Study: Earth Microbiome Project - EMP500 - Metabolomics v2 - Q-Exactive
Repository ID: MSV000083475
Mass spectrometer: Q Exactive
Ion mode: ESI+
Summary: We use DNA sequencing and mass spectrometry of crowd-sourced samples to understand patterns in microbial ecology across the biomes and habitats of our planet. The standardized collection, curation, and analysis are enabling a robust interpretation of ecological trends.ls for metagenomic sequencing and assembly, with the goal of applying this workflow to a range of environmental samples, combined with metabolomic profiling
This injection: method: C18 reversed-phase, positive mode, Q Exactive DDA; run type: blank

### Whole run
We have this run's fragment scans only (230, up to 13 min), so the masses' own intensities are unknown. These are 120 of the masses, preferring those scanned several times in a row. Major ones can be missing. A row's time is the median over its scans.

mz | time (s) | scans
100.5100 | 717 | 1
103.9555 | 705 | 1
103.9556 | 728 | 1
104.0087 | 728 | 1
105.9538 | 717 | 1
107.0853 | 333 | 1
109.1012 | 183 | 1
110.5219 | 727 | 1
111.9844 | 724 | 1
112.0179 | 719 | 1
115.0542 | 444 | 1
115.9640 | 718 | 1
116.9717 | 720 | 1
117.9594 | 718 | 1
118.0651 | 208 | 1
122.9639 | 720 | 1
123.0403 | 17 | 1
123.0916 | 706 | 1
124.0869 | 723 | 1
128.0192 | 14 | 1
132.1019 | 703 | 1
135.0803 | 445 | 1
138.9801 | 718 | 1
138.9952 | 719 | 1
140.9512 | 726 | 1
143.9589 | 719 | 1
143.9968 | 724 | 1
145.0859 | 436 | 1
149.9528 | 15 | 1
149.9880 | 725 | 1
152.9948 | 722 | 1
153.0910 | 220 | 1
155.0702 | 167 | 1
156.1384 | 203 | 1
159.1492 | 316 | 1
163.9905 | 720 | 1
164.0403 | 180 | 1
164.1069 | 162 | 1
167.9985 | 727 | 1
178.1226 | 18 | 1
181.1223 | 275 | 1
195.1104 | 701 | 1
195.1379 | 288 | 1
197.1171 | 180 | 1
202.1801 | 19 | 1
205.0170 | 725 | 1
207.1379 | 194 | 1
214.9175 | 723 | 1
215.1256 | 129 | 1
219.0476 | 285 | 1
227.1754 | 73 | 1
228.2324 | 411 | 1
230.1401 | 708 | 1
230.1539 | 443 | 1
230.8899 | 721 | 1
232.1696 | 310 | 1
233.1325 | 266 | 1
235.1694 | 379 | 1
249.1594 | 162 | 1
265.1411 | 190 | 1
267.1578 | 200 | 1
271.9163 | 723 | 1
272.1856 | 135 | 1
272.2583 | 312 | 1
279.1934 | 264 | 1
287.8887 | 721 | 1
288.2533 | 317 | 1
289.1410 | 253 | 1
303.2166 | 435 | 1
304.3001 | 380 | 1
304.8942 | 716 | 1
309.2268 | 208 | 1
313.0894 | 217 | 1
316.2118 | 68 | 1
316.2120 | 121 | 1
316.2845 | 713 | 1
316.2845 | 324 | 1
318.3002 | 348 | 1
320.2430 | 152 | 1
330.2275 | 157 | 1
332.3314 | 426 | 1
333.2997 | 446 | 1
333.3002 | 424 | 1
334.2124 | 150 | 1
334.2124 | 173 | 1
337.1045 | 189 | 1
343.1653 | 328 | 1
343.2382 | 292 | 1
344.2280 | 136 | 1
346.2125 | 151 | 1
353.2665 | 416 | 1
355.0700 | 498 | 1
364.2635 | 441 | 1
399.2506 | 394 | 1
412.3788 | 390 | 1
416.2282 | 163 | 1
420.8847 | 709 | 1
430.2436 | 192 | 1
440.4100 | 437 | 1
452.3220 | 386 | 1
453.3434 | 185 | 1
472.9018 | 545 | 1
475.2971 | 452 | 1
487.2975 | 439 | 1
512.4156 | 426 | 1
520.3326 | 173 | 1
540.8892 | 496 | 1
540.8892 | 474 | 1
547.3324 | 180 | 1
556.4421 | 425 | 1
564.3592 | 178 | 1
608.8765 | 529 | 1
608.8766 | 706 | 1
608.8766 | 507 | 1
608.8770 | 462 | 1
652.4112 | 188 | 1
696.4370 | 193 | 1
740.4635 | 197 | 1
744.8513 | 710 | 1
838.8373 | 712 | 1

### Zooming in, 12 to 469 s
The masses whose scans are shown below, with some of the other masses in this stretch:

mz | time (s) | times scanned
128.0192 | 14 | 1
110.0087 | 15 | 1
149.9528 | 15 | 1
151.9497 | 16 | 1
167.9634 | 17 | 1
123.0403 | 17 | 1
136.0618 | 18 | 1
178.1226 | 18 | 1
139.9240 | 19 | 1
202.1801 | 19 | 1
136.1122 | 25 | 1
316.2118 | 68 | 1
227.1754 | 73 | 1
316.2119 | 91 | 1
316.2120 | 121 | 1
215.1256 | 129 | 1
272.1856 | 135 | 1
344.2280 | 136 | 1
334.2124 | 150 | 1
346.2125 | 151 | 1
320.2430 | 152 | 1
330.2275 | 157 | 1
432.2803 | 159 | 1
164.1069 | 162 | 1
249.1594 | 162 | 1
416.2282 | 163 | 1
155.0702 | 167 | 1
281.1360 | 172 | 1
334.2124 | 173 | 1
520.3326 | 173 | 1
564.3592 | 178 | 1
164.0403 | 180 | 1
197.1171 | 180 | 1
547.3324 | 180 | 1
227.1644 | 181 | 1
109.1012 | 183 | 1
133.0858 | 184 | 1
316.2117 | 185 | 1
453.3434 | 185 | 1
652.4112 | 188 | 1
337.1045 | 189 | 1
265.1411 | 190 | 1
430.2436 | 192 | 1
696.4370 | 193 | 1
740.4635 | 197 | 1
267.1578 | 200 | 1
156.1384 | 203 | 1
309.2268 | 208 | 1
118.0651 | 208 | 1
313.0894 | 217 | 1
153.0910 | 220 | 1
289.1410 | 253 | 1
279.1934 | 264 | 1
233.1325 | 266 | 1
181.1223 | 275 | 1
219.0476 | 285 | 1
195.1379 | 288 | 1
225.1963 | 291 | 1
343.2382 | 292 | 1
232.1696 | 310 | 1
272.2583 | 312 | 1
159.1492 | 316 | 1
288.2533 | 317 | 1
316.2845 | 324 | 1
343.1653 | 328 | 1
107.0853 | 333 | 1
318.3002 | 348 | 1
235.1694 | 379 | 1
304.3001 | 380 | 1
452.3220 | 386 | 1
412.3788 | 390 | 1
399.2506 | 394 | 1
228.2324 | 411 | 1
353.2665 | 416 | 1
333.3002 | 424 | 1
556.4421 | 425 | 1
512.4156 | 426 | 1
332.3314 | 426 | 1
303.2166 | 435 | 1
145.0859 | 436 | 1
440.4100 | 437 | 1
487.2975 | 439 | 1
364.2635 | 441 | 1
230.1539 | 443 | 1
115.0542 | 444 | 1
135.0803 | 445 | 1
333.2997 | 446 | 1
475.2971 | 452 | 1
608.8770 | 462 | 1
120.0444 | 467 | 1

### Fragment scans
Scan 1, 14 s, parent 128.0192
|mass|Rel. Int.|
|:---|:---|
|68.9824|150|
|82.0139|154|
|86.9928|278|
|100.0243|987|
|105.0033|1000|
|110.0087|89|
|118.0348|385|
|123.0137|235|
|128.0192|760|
Likely magnesium adduct ion: MgC3H6NO3+.

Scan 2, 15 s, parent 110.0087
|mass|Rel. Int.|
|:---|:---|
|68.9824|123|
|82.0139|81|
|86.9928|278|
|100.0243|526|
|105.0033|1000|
Likely magnesium adduct ion: MgC3H4NO2+.

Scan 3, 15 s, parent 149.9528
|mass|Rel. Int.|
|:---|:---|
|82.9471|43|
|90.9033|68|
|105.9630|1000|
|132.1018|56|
Likely inorganic or metal-containing ion. This scan alone may not settle the call.

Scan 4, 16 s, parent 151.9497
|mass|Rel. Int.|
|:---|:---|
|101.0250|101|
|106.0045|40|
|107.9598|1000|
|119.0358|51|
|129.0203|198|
Likely inorganic or metal-containing ion.

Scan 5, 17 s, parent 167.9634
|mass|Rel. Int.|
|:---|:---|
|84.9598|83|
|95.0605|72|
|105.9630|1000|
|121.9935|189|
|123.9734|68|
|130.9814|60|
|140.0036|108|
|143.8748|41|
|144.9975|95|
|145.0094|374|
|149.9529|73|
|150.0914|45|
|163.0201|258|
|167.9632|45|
Likely inorganic or metal-containing ion. This scan alone may not settle the call.

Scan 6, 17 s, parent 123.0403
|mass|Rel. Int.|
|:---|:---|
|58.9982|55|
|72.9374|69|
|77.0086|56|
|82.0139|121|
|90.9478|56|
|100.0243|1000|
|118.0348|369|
Likely magnesium adduct ion: MgC4H7N2O+. This scan alone may not settle the call.

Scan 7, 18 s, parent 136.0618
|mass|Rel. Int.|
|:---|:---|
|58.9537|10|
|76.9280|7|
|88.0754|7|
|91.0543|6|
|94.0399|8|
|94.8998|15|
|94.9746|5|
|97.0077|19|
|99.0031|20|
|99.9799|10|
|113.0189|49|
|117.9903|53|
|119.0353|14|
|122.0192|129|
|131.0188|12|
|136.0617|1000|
Composition C5H6N5+; not identified further.

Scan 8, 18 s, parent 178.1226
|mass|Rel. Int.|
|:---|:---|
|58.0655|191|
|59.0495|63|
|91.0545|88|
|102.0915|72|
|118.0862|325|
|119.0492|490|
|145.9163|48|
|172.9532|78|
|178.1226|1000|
Likely trimethyl(phenacyl)azanium, C[N+](C)(C)CC(=O)c1ccccc1 (C11H16NO, [M]+).
Peak assignments:
- m/z 178.1226 C11H16NO+ (precursor)
- m/z 119.0492 C8H7O+
- m/z 102.0915 C5H12NO+
- m/z 91.0545 C7H7+
- m/z 59.0495 C3H7O+
- m/z 58.0655 C3H8N+ dimethyliminium
Chance of each structure for C11H16NO [M]+:
- trimethyl(phenacyl)azanium, C[N+](C)(C)CC(=O)c1ccccc1, p=72%
- something else, p=28%

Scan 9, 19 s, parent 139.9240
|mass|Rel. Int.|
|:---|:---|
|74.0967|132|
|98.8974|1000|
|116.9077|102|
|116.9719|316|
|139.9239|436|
Likely inorganic or metal-containing ion.

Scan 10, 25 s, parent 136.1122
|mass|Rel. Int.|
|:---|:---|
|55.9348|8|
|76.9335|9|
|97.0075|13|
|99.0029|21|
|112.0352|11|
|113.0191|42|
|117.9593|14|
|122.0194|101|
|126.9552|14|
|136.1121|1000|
Best ion formula, uncertain: C9H14N+.

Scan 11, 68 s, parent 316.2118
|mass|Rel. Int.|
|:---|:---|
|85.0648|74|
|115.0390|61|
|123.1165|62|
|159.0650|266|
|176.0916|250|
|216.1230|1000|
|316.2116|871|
[M+H]+ of C16H29NO5; best candidate, uncertain: COC(=O)CCC(=O)OCCN1C(C)(C)CC(O)CC1(C)C.
Peak assignments:
- m/z 316.2116 C16H30NO5+ (precursor)
- m/z 216.1230 C10H18NO4+
- m/z 176.0916 C7H14NO4+
- m/z 159.0650 C7H11O4+
- m/z 123.1165 C9H15+
- m/z 115.0390 C5H7O3+
- m/z 85.0648 C5H9O+
Chance of each structure for C16H29NO5 [M+H]+:
- COC(=O)CCC(=O)OCCN1C(C)(C)CC(O)CC1(C)C, p=65%
- C=C(CC(=O)OC)OOCCN1C(C)(C)CC(O)CC1(C)C, p=6%
- COC(=O)CCC(=O)OCCN1C(C)(C)CCC(O)C1(C)C, p=3%
- something else, p=26%

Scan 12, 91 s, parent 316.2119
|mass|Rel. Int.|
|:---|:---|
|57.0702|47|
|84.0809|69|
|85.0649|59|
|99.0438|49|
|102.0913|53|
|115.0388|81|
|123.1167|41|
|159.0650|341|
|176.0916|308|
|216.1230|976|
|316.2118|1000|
[M+H]+ of C16H29NO5; best candidate, uncertain: COC(=O)CCC(=O)OCCN1C(C)(C)CC(O)CC1(C)C.
Peak assignments:
- m/z 316.2118 C16H30NO5+ (precursor)
- m/z 216.1230 C10H18NO4+
- m/z 176.0916 C7H14NO4+
- m/z 159.0650 C7H11O4+
- m/z 123.1167 C9H15+
- m/z 115.0388 C5H7O3+
- m/z 102.0913 C5H12NO+
- m/z 99.0438 C5H7O2+
- m/z 85.0649 C5H9O+
- m/z 84.0809 C5H10N+
- m/z 57.0702 C4H9+
Chance of each structure for C16H29NO5 [M+H]+:
- COC(=O)CCC(=O)OCCN1C(C)(C)CC(O)CC1(C)C, p=66%
- C=C(CC(=O)OC)OOCCN1C(C)(C)CC(O)CC1(C)C, p=6%
- COC(=O)CCC(=O)OCCN1C(C)(C)CCC(O)C1(C)C, p=3%
- something else, p=25%

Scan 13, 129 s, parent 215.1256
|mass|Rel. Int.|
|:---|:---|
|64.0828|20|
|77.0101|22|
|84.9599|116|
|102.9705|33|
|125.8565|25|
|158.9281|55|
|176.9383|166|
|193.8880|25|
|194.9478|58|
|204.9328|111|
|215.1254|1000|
Likely inorganic or metal-containing ion.

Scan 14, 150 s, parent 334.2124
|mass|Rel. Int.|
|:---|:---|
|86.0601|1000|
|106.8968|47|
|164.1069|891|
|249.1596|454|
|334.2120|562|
Ion C18H28N3O3+, likely [M+H]+ of C18H27N3O3; structure open.
Peak assignments:
- m/z 334.2120 C18H28N3O3+ (precursor)
- m/z 249.1596 C14H21N2O2+
- m/z 164.1069 C10H14NO+
- m/z 86.0601 C4H8NO+

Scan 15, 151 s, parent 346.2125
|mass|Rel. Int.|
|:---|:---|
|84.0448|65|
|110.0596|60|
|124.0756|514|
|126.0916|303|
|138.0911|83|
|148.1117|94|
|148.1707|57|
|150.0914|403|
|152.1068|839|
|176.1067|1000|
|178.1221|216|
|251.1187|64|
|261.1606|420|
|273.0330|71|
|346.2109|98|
Best ion formula, uncertain: C19H28N3O3+.
Peak assignments:
- m/z 346.2109 C19H28N3O3+ (precursor)
- m/z 261.1606 C15H21N2O2+
- m/z 251.1187 C16H15N2O+
- m/z 178.1221 C11H16NO+
- m/z 176.1067 C11H14NO+
- m/z 152.1068 C9H14NO+
- m/z 150.0914 C9H12NO+
- m/z 148.1117 C10H14N+
- m/z 138.0911 C8H12NO+
- m/z 126.0916 C7H12NO+
- m/z 124.0756 C7H10NO+
- m/z 110.0596 C6H8NO+
- m/z 84.0448 C4H6NO+

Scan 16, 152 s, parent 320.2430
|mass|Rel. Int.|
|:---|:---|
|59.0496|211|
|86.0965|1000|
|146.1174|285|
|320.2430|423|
Best ion formula, uncertain: C16H34NO5+. Another ion of the same compound would help confirm this.
Peak assignments:
- m/z 320.2430 C16H34NO5+ (precursor)
- m/z 146.1174 C7H16NO2+
- m/z 86.0965 C5H12N+
- m/z 59.0496 C3H7O+

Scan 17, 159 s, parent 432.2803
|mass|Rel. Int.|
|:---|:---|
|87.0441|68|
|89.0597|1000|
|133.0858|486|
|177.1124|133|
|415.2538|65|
Likely Nonaethylene glycol, OCCOCCOCCOCCOCCOCCOCCOCCOCCO (C18H38O10, [M+NH4]+).
Peak assignments:
- m/z 415.2538 C18H39O10+
- m/z 177.1124 C8H17O4+
- m/z 133.0858 C6H13O3+
- m/z 89.0597 C4H9O2+
- m/z 87.0441 C4H7O2+
Chance of each structure for C18H38O10 [M+NH4]+:
- Nonaethylene glycol, OCCOCCOCCOCCOCCOCCOCCOCCOCCO, p=87%
- something else, p=13%

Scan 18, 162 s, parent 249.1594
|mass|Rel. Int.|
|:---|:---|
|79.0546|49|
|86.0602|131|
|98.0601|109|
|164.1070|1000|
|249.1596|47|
Ion C14H21N2O2+, likely [M+H]+ of C14H20N2O2; structure open.
Peak assignments:
- m/z 249.1596 C14H21N2O2+ (precursor)
- m/z 164.1070 C10H14NO+
- m/z 98.0601 C5H8NO+
- m/z 86.0602 C4H8NO+
- m/z 79.0546 C6H7+

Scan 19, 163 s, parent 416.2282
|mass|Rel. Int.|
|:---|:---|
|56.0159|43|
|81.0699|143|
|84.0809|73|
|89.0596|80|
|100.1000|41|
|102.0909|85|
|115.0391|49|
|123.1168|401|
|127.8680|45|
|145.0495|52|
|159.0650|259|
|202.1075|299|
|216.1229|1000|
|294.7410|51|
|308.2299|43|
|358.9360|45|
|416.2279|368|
Ion C20H34NO8+, likely [M+H]+ of C20H33NO8; structure open.
Peak assignments:
- m/z 416.2279 C20H34NO8+ (precursor)
- m/z 216.1229 C10H18NO4+
- m/z 202.1075 C9H16NO4+
- m/z 159.0650 C7H11O4+
- m/z 145.0495 C6H9O4+
- m/z 123.1168 C9H15+
- m/z 115.0391 C5H7O3+
- m/z 102.0909 C5H12NO+
- m/z 89.0596 C4H9O2+
- m/z 84.0809 C5H10N+
- m/z 81.0699 C6H9+

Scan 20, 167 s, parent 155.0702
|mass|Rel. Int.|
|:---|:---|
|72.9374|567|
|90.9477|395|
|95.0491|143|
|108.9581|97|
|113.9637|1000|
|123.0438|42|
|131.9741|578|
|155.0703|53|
Composition C8H11O3+; not identified further. Much of the strong signal is not assigned to this ion.

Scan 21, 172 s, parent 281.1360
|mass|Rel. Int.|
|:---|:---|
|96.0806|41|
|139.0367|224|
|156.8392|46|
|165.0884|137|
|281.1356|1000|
Best ion formula, uncertain: C13H22NaO5+. This scan alone may not settle the call.
Peak assignments:
- m/z 281.1356 C13H22NaO5+ (precursor)
- m/z 165.0884 C8H14NaO2+
- m/z 139.0367 C5H8NaO3+

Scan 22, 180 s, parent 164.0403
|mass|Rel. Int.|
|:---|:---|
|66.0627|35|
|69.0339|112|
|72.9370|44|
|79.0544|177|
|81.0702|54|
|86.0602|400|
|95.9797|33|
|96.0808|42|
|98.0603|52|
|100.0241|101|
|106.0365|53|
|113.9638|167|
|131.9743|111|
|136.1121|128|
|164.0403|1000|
Neutral losses: CH2O2 + H2O to 100.0241. No confident formula. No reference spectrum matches.

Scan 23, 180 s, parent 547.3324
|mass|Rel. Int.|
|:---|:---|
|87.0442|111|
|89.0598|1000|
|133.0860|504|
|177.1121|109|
Likely dodecaethylene glycol, OCCOCCOCCOCCOCCOCCOCCOCCOCCOCCOCCOCCO (C24H50O13, [M+H]+). Likely class: Organooxygen compounds.
Peak assignments:
- m/z 177.1121 C8H17O4+
- m/z 133.0860 C6H13O3+
- m/z 89.0598 C4H9O2+
- m/z 87.0442 C4H7O2+
Chance of each structure for C24H50O13 [M+H]+:
- dodecaethylene glycol, OCCOCCOCCOCCOCCOCCOCCOCCOCCOCCOCCOCCO, p=84%
- something else, p=16%

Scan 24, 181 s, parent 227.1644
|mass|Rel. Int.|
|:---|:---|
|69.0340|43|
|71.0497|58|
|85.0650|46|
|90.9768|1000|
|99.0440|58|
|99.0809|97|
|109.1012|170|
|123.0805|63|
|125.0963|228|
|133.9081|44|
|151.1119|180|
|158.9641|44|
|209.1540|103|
Composition C13H23O3+; not identified further. This scan alone may not settle the call. Much of the strong signal is not assigned to this ion.

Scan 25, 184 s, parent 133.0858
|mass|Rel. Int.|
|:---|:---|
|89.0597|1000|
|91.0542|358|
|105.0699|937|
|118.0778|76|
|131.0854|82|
Composition C6H13O3+; not identified further.

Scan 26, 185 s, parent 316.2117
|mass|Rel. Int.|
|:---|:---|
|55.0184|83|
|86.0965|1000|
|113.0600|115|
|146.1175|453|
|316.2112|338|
Ion C16H30NO5+, likely [M+H]+ of C16H29NO5; structure open. This scan alone may not settle the call.
Peak assignments:
- m/z 316.2112 C16H30NO5+ (precursor)
- m/z 146.1175 C7H16NO2+
- m/z 113.0600 C6H9O2+
- m/z 86.0965 C5H12N+
- m/z 55.0184 C3H3O+
Chance of each structure for C16H29NO5 [M+H]+:
- CC(C)CC(NC(=O)CCCCCCCCC(=O)O)C(=O)O (in silico), p=8%
- CCC(C)C(NC(=O)CCCCCCCCC(=O)O)C(=O)O (in silico), p=4%
- something else, p=88%

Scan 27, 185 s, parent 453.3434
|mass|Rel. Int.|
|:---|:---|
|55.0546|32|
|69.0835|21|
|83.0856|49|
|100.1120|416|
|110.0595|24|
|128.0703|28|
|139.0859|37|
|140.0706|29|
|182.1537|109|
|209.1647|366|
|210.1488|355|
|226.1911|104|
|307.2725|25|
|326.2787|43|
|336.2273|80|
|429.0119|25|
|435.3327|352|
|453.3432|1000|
Composition C24H45N4O4+; not identified further.
Peak assignments:
- m/z 453.3432 C24H45N4O4+ (precursor)
- m/z 435.3327 C24H43N4O3+
- m/z 336.2273 C18H30N3O3+
- m/z 226.1911 C12H24N3O+
- m/z 210.1488 C12H20NO2+
- m/z 209.1647 C12H21N2O+
- m/z 182.1537 C11H20NO+
- m/z 140.0706 C7H10NO2+
- m/z 139.0859 C7H11N2O+
- m/z 128.0703 C6H10NO2+
- m/z 110.0595 C6H8NO+
- m/z 100.1120 C6H14N+
- m/z 83.0856 C6H11+
- m/z 55.0546 C4H7+

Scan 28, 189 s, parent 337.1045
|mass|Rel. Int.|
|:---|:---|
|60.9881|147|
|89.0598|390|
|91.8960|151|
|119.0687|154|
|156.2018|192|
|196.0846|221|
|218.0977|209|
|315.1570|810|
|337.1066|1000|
Neutral losses: C2H8NO4P to 196.0846. Low-mass fragments fit 89.0598 C4H9O2+. No confident formula. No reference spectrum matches.

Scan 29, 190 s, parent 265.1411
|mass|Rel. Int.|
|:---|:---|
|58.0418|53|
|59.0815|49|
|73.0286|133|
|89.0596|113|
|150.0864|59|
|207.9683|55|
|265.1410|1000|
Best ion formula, uncertain: C13H22NaO4+. This scan alone may not settle the call.
Peak assignments:
- m/z 265.1410 C13H22NaO4+ (precursor)
- m/z 89.0596 C4H9O2+
- m/z 73.0286 C3H5O2+

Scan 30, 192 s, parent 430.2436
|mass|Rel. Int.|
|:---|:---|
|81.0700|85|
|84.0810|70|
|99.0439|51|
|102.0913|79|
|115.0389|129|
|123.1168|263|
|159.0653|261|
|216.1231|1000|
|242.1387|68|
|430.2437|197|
Likely COC(=O)CCC(=O)OCCN1C(C)(C)CC(OC(=O)CCC(=O)OC)CC1(C)C (C21H35NO8, [M+H]+).
Peak assignments:
- m/z 430.2437 C21H36NO8+ (precursor)
- m/z 242.1387 C12H20NO4+
- m/z 216.1231 C10H18NO4+
- m/z 159.0653 C7H11O4+
- m/z 123.1168 C9H15+
- m/z 115.0389 C5H7O3+
- m/z 102.0913 C5H12NO+
- m/z 99.0439 C5H7O2+
- m/z 84.0810 C5H10N+ tetrahydropyridinium (piperidine type)
- m/z 81.0700 C6H9+
Chance of each structure for C21H35NO8 [M+H]+:
- COC(=O)CCC(=O)OCCN1C(C)(C)CC(OC(=O)CCC(=O)OC)CC1(C)C, p=78%
- something else, p=22%

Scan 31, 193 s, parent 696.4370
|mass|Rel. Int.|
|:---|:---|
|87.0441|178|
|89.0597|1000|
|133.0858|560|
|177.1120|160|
Likely HO-PEG15-OH, OCCOCCOCCOCCOCCOCCOCCOCCOCCOCCOCCOCCOCCOCCOCCO (C30H62O16, [M+NH4]+).
Peak assignments:
- m/z 177.1120 C8H17O4+
- m/z 133.0858 C6H13O3+
- m/z 89.0597 C4H9O2+
- m/z 87.0441 C4H7O2+
Chance of each structure for C30H62O16 [M+NH4]+:
- HO-PEG15-OH, OCCOCCOCCOCCOCCOCCOCCOCCOCCOCCOCCOCCOCCOCCOCCO, p=89%
- something else, p=11%

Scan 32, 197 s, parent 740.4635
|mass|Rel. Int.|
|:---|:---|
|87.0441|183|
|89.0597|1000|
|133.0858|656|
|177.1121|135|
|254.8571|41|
Likely HO-PEG16-OH, OCCOCCOCCOCCOCCOCCOCCOCCOCCOCCOCCOCCOCCOCCOCCOCCO (C32H66O17, [M+NH4]+).
Peak assignments:
- m/z 177.1121 C8H17O4+
- m/z 133.0858 C6H13O3+
- m/z 89.0597 C4H9O2+
- m/z 87.0441 C4H7O2+
Chance of each structure for C32H66O17 [M+NH4]+:
- HO-PEG16-OH, OCCOCCOCCOCCOCCOCCOCCOCCOCCOCCOCCOCCOCCOCCOCCOCCO, p=83%
- something else, p=17%

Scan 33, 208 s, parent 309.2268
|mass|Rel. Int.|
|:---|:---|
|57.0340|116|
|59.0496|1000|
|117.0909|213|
Ion C15H33O6+, likely [M+H]+ of C15H32O6; structure open. Likely class: Organooxygen compounds.
Peak assignments:
- m/z 117.0909 C6H13O2+
- m/z 59.0496 C3H7O+
- m/z 57.0340 C3H5O+
Chance of each structure for C15H32O6 [M+H]+:
- PPG (5), CC(O)COC(C)COC(C)COC(C)COC(C)CO, p=28%
- CC(O)COCC(C)OC(C)COCC(C)OC(C)CO, p=8%
- CC(O)COC(C)COCC(C)OCC(C)OCC(C)O, p=4%
- OCCCOCCCOCCCOCCCOCCCO, p=3%
- something else, p=57%

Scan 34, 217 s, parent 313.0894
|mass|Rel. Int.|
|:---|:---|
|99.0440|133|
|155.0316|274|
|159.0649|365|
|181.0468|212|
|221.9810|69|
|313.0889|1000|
Ion C12H18NaO8+, likely [M+Na]+ of C12H18O8; structure open.
Peak assignments:
- m/z 313.0889 C12H18NaO8+ (precursor)
- m/z 181.0468 C7H10NaO4+
- m/z 159.0649 C7H11O4+
- m/z 155.0316 C5H8NaO4+
- m/z 99.0440 C5H7O2+
Chance of each structure for C12H18O8 [M+Na]+:
- COC(=O)CCC(=O)OCCOC(=O)CCC(=O)OC, p=17%
- 2-(2-acetyloxypropanoyloxy)ethyl 2-acetyloxypropanoate, CC(=O)OC(C)C(=O)OCCOC(=O)C(C)OC(C)=O, p=11%
- 2,3-diacetyloxypropyl 2-acetyloxypropanoate, CC(=O)OCC(COC(=O)C(C)OC(C)=O)OC(C)=O, p=10%
- 2-(3-acetyloxypropanoyloxy)ethyl 3-acetyloxypropanoate, CC(=O)OCCC(=O)OCCOC(=O)CCOC(C)=O, p=9%
- something else, p=53%

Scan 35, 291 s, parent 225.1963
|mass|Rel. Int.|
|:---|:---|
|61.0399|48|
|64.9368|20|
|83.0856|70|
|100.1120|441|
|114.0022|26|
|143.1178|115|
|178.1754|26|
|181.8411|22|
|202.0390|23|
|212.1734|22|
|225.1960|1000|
Dicyclohexylurea, O=C(NC1CCCCC1)NC1CCCCC1; C13H24N2O, [M+H]+. No standard was run.
Peak assignments:
- m/z 225.1960 C13H25N2O+ (precursor)
- m/z 143.1178 C7H15N2O+
- m/z 100.1120 C6H14N+
- m/z 83.0856 C6H11+
Chance of each structure for C13H24N2O [M+H]+:
- Dicyclohexylurea, O=C(NC1CCCCC1)NC1CCCCC1, p=96%
- something else, p=4%

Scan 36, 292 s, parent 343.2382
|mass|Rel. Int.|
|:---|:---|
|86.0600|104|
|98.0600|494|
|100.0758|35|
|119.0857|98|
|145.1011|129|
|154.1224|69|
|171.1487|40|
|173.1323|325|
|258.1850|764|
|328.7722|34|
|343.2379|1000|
Level 4: C21H30N2O2 | [M+H]+.
Peak assignments:
- m/z 343.2379 C21H31N2O2+ (precursor)
- m/z 258.1850 C17H24NO+
- m/z 173.1323 C13H17+
- m/z 171.1487 C9H19N2O+
- m/z 154.1224 C9H16NO+
- m/z 145.1011 C11H13+
- m/z 119.0857 C9H11+
- m/z 100.0758 C5H10NO+
- m/z 98.0600 C5H8NO+
- m/z 86.0600 C4H8NO+

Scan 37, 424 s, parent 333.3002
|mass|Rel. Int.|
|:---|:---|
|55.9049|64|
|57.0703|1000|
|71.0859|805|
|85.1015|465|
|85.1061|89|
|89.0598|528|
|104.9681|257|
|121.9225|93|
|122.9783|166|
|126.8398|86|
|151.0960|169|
Ion C19H41O4+, likely [M+H]+ of C19H40O4; structure open. Likely class: Organooxygen compounds.
Peak assignments:
- m/z 151.0960 C6H15O4+
- m/z 85.1015 C6H13+
- m/z 71.0859 C5H11+
- m/z 57.0703 C4H9+
Chance of each structure for C19H40O4 [M+H]+:
- 2-[2-(2-tridecoxyethoxy)ethoxy]ethanol, CCCCCCCCCCCCCOCCOCCOCCO, p=55%
- 2-[2-[2-(11-methyldodecoxy)ethoxy]ethoxy]ethanol, CC(C)CCCCCCCCCCOCCOCCOCCO, p=9%
- something else, p=36%

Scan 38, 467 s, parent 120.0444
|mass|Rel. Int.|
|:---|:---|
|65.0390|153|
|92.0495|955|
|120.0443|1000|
Ion C7H6NO+, likely [M+H]+ of C7H5NO; structure open.
Peak assignments:
- m/z 120.0443 C7H6NO+ (precursor)
- m/z 92.0495 C6H6N+
- m/z 65.0390 C5H5+
Chance of each structure for C7H5NO [M+H]+:
- 2-Hydroxybenzonitrile, N#Cc1ccccc1O, p=47%
- 4-Hydroxybenzonitrile, N#Cc1ccc(O)cc1, p=17%
- Anthranil, c1ccc2nocc2c1, p=4%
- something else, p=32%

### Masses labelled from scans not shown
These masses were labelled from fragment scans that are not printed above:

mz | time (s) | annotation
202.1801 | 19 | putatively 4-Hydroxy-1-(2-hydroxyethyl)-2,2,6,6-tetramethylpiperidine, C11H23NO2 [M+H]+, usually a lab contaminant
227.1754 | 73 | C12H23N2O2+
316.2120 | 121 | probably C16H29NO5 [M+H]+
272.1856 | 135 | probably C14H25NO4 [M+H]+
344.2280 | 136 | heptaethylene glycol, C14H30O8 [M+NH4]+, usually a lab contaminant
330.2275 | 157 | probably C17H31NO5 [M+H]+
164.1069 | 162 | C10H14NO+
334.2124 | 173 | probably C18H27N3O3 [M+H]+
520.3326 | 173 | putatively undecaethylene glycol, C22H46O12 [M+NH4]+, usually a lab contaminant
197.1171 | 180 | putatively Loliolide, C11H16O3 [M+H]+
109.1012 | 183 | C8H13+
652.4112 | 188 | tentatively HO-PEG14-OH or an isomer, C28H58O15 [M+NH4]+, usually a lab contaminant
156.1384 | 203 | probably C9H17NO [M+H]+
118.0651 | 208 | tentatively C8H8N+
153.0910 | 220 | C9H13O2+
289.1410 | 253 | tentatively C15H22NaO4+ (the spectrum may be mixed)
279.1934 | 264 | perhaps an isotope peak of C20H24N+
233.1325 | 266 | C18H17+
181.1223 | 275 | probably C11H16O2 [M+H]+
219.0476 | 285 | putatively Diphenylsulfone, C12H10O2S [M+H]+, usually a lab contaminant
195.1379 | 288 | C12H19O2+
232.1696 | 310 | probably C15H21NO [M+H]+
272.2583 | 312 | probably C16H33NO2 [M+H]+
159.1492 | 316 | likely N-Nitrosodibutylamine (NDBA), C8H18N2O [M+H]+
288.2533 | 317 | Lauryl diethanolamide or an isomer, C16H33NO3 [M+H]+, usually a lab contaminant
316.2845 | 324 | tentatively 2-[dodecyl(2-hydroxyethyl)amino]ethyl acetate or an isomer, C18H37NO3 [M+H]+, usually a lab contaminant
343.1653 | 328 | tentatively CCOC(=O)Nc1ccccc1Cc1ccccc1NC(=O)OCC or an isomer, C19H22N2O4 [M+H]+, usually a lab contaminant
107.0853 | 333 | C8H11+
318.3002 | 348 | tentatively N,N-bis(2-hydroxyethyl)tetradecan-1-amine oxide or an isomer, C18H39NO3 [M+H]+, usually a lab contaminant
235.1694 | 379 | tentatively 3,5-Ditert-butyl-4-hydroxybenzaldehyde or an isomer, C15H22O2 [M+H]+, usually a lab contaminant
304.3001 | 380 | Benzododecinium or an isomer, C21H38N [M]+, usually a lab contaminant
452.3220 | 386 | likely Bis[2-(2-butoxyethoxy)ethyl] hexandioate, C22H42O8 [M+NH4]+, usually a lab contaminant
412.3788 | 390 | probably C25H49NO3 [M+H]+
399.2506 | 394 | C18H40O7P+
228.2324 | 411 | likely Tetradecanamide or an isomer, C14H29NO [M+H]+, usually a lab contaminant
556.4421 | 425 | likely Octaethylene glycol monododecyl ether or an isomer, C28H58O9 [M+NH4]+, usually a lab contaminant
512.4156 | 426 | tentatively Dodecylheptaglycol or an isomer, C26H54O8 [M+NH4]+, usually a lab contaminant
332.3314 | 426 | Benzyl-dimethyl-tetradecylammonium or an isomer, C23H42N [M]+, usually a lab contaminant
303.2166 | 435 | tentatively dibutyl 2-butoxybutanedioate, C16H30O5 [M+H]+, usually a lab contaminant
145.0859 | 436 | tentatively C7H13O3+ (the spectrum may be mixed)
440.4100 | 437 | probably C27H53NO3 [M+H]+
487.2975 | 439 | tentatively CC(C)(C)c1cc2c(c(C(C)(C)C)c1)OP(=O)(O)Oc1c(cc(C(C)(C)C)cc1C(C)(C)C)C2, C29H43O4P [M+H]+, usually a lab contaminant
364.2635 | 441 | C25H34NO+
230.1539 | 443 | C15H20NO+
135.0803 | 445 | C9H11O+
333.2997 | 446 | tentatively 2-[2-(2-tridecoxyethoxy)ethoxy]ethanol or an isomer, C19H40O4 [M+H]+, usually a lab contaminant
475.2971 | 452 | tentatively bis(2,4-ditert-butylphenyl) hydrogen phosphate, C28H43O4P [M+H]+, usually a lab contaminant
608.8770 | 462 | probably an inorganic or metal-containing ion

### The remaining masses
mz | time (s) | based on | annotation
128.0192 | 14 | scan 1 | probably a magnesium adduct ion
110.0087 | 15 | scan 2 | probably a magnesium adduct ion
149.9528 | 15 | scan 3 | probably an inorganic or metal-containing ion
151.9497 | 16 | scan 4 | probably an inorganic or metal-containing ion
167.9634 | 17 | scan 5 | probably an inorganic or metal-containing ion
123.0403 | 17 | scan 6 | probably a magnesium adduct ion
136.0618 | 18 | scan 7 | probably C5H6N5+
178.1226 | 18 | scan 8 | likely trimethyl(phenacyl)azanium, C11H16NO [M]+
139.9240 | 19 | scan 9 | probably an inorganic or metal-containing ion
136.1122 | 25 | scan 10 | tentatively C9H14N+
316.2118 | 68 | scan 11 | tentatively COC(=O)CCC(=O)OCCN1C(C)(C)CC(O)CC1(C)C, C16H29NO5 [M+H]+, usually a lab contaminant
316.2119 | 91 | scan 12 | tentatively COC(=O)CCC(=O)OCCN1C(C)(C)CC(O)CC1(C)C, C16H29NO5 [M+H]+, usually a lab contaminant
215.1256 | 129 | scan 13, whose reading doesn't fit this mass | unknown
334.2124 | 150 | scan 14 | probably C18H27N3O3 [M+H]+
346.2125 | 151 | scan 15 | tentatively C19H28N3O3+
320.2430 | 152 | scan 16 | tentatively C16H34NO5+
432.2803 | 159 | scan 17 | likely Nonaethylene glycol, C18H38O10 [M+NH4]+, usually a lab contaminant
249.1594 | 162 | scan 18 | probably C14H20N2O2 [M+H]+
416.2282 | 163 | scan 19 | probably C20H33NO8 [M+H]+
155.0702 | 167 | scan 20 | probably C8H11O3+ (the spectrum may be mixed)
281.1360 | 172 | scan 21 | tentatively C13H22NaO5+
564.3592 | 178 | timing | probably [M+NH4]+ of the molecule that gives 547.3324 (likely dodecaethylene glycol), usually a lab contaminant
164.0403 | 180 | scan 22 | unknown
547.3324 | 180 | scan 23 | likely dodecaethylene glycol, C24H50O13 [M+H]+, usually a lab contaminant
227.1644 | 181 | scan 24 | probably C13H23O3+ (the spectrum may be mixed)
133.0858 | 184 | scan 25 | probably C6H13O3+
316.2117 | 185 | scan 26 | probably C16H29NO5 [M+H]+
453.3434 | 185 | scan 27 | C24H45N4O4+
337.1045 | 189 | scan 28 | unknown
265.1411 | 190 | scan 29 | tentatively C13H22NaO4+
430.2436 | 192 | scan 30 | likely COC(=O)CCC(=O)OCCN1C(C)(C)CC(OC(=O)CCC(=O)OC)CC1(C)C, C21H35NO8 [M+H]+, usually a lab contaminant
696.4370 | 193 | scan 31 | likely HO-PEG15-OH, C30H62O16 [M+NH4]+, usually a lab contaminant
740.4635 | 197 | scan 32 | likely HO-PEG16-OH, C32H66O17 [M+NH4]+, usually a lab contaminant
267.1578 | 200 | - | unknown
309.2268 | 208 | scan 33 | probably C15H32O6 [M+H]+
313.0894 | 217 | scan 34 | probably C12H18O8 [M+Na]+
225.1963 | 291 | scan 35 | Dicyclohexylurea, C13H24N2O [M+H]+, usually a lab contaminant
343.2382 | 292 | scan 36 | probably C21H30N2O2 [M+H]+
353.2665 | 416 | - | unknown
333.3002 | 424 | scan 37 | probably C19H40O4 [M+H]+
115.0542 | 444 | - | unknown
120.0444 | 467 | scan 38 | probably C7H5NO [M+H]+

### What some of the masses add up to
- At 180 s, 2 masses probably come from one molecule, likely dodecaethylene glycol (C24H50O13), usually a lab contaminant: 547.3324 [M+H]+ and 564.3592 [M+NH4]+.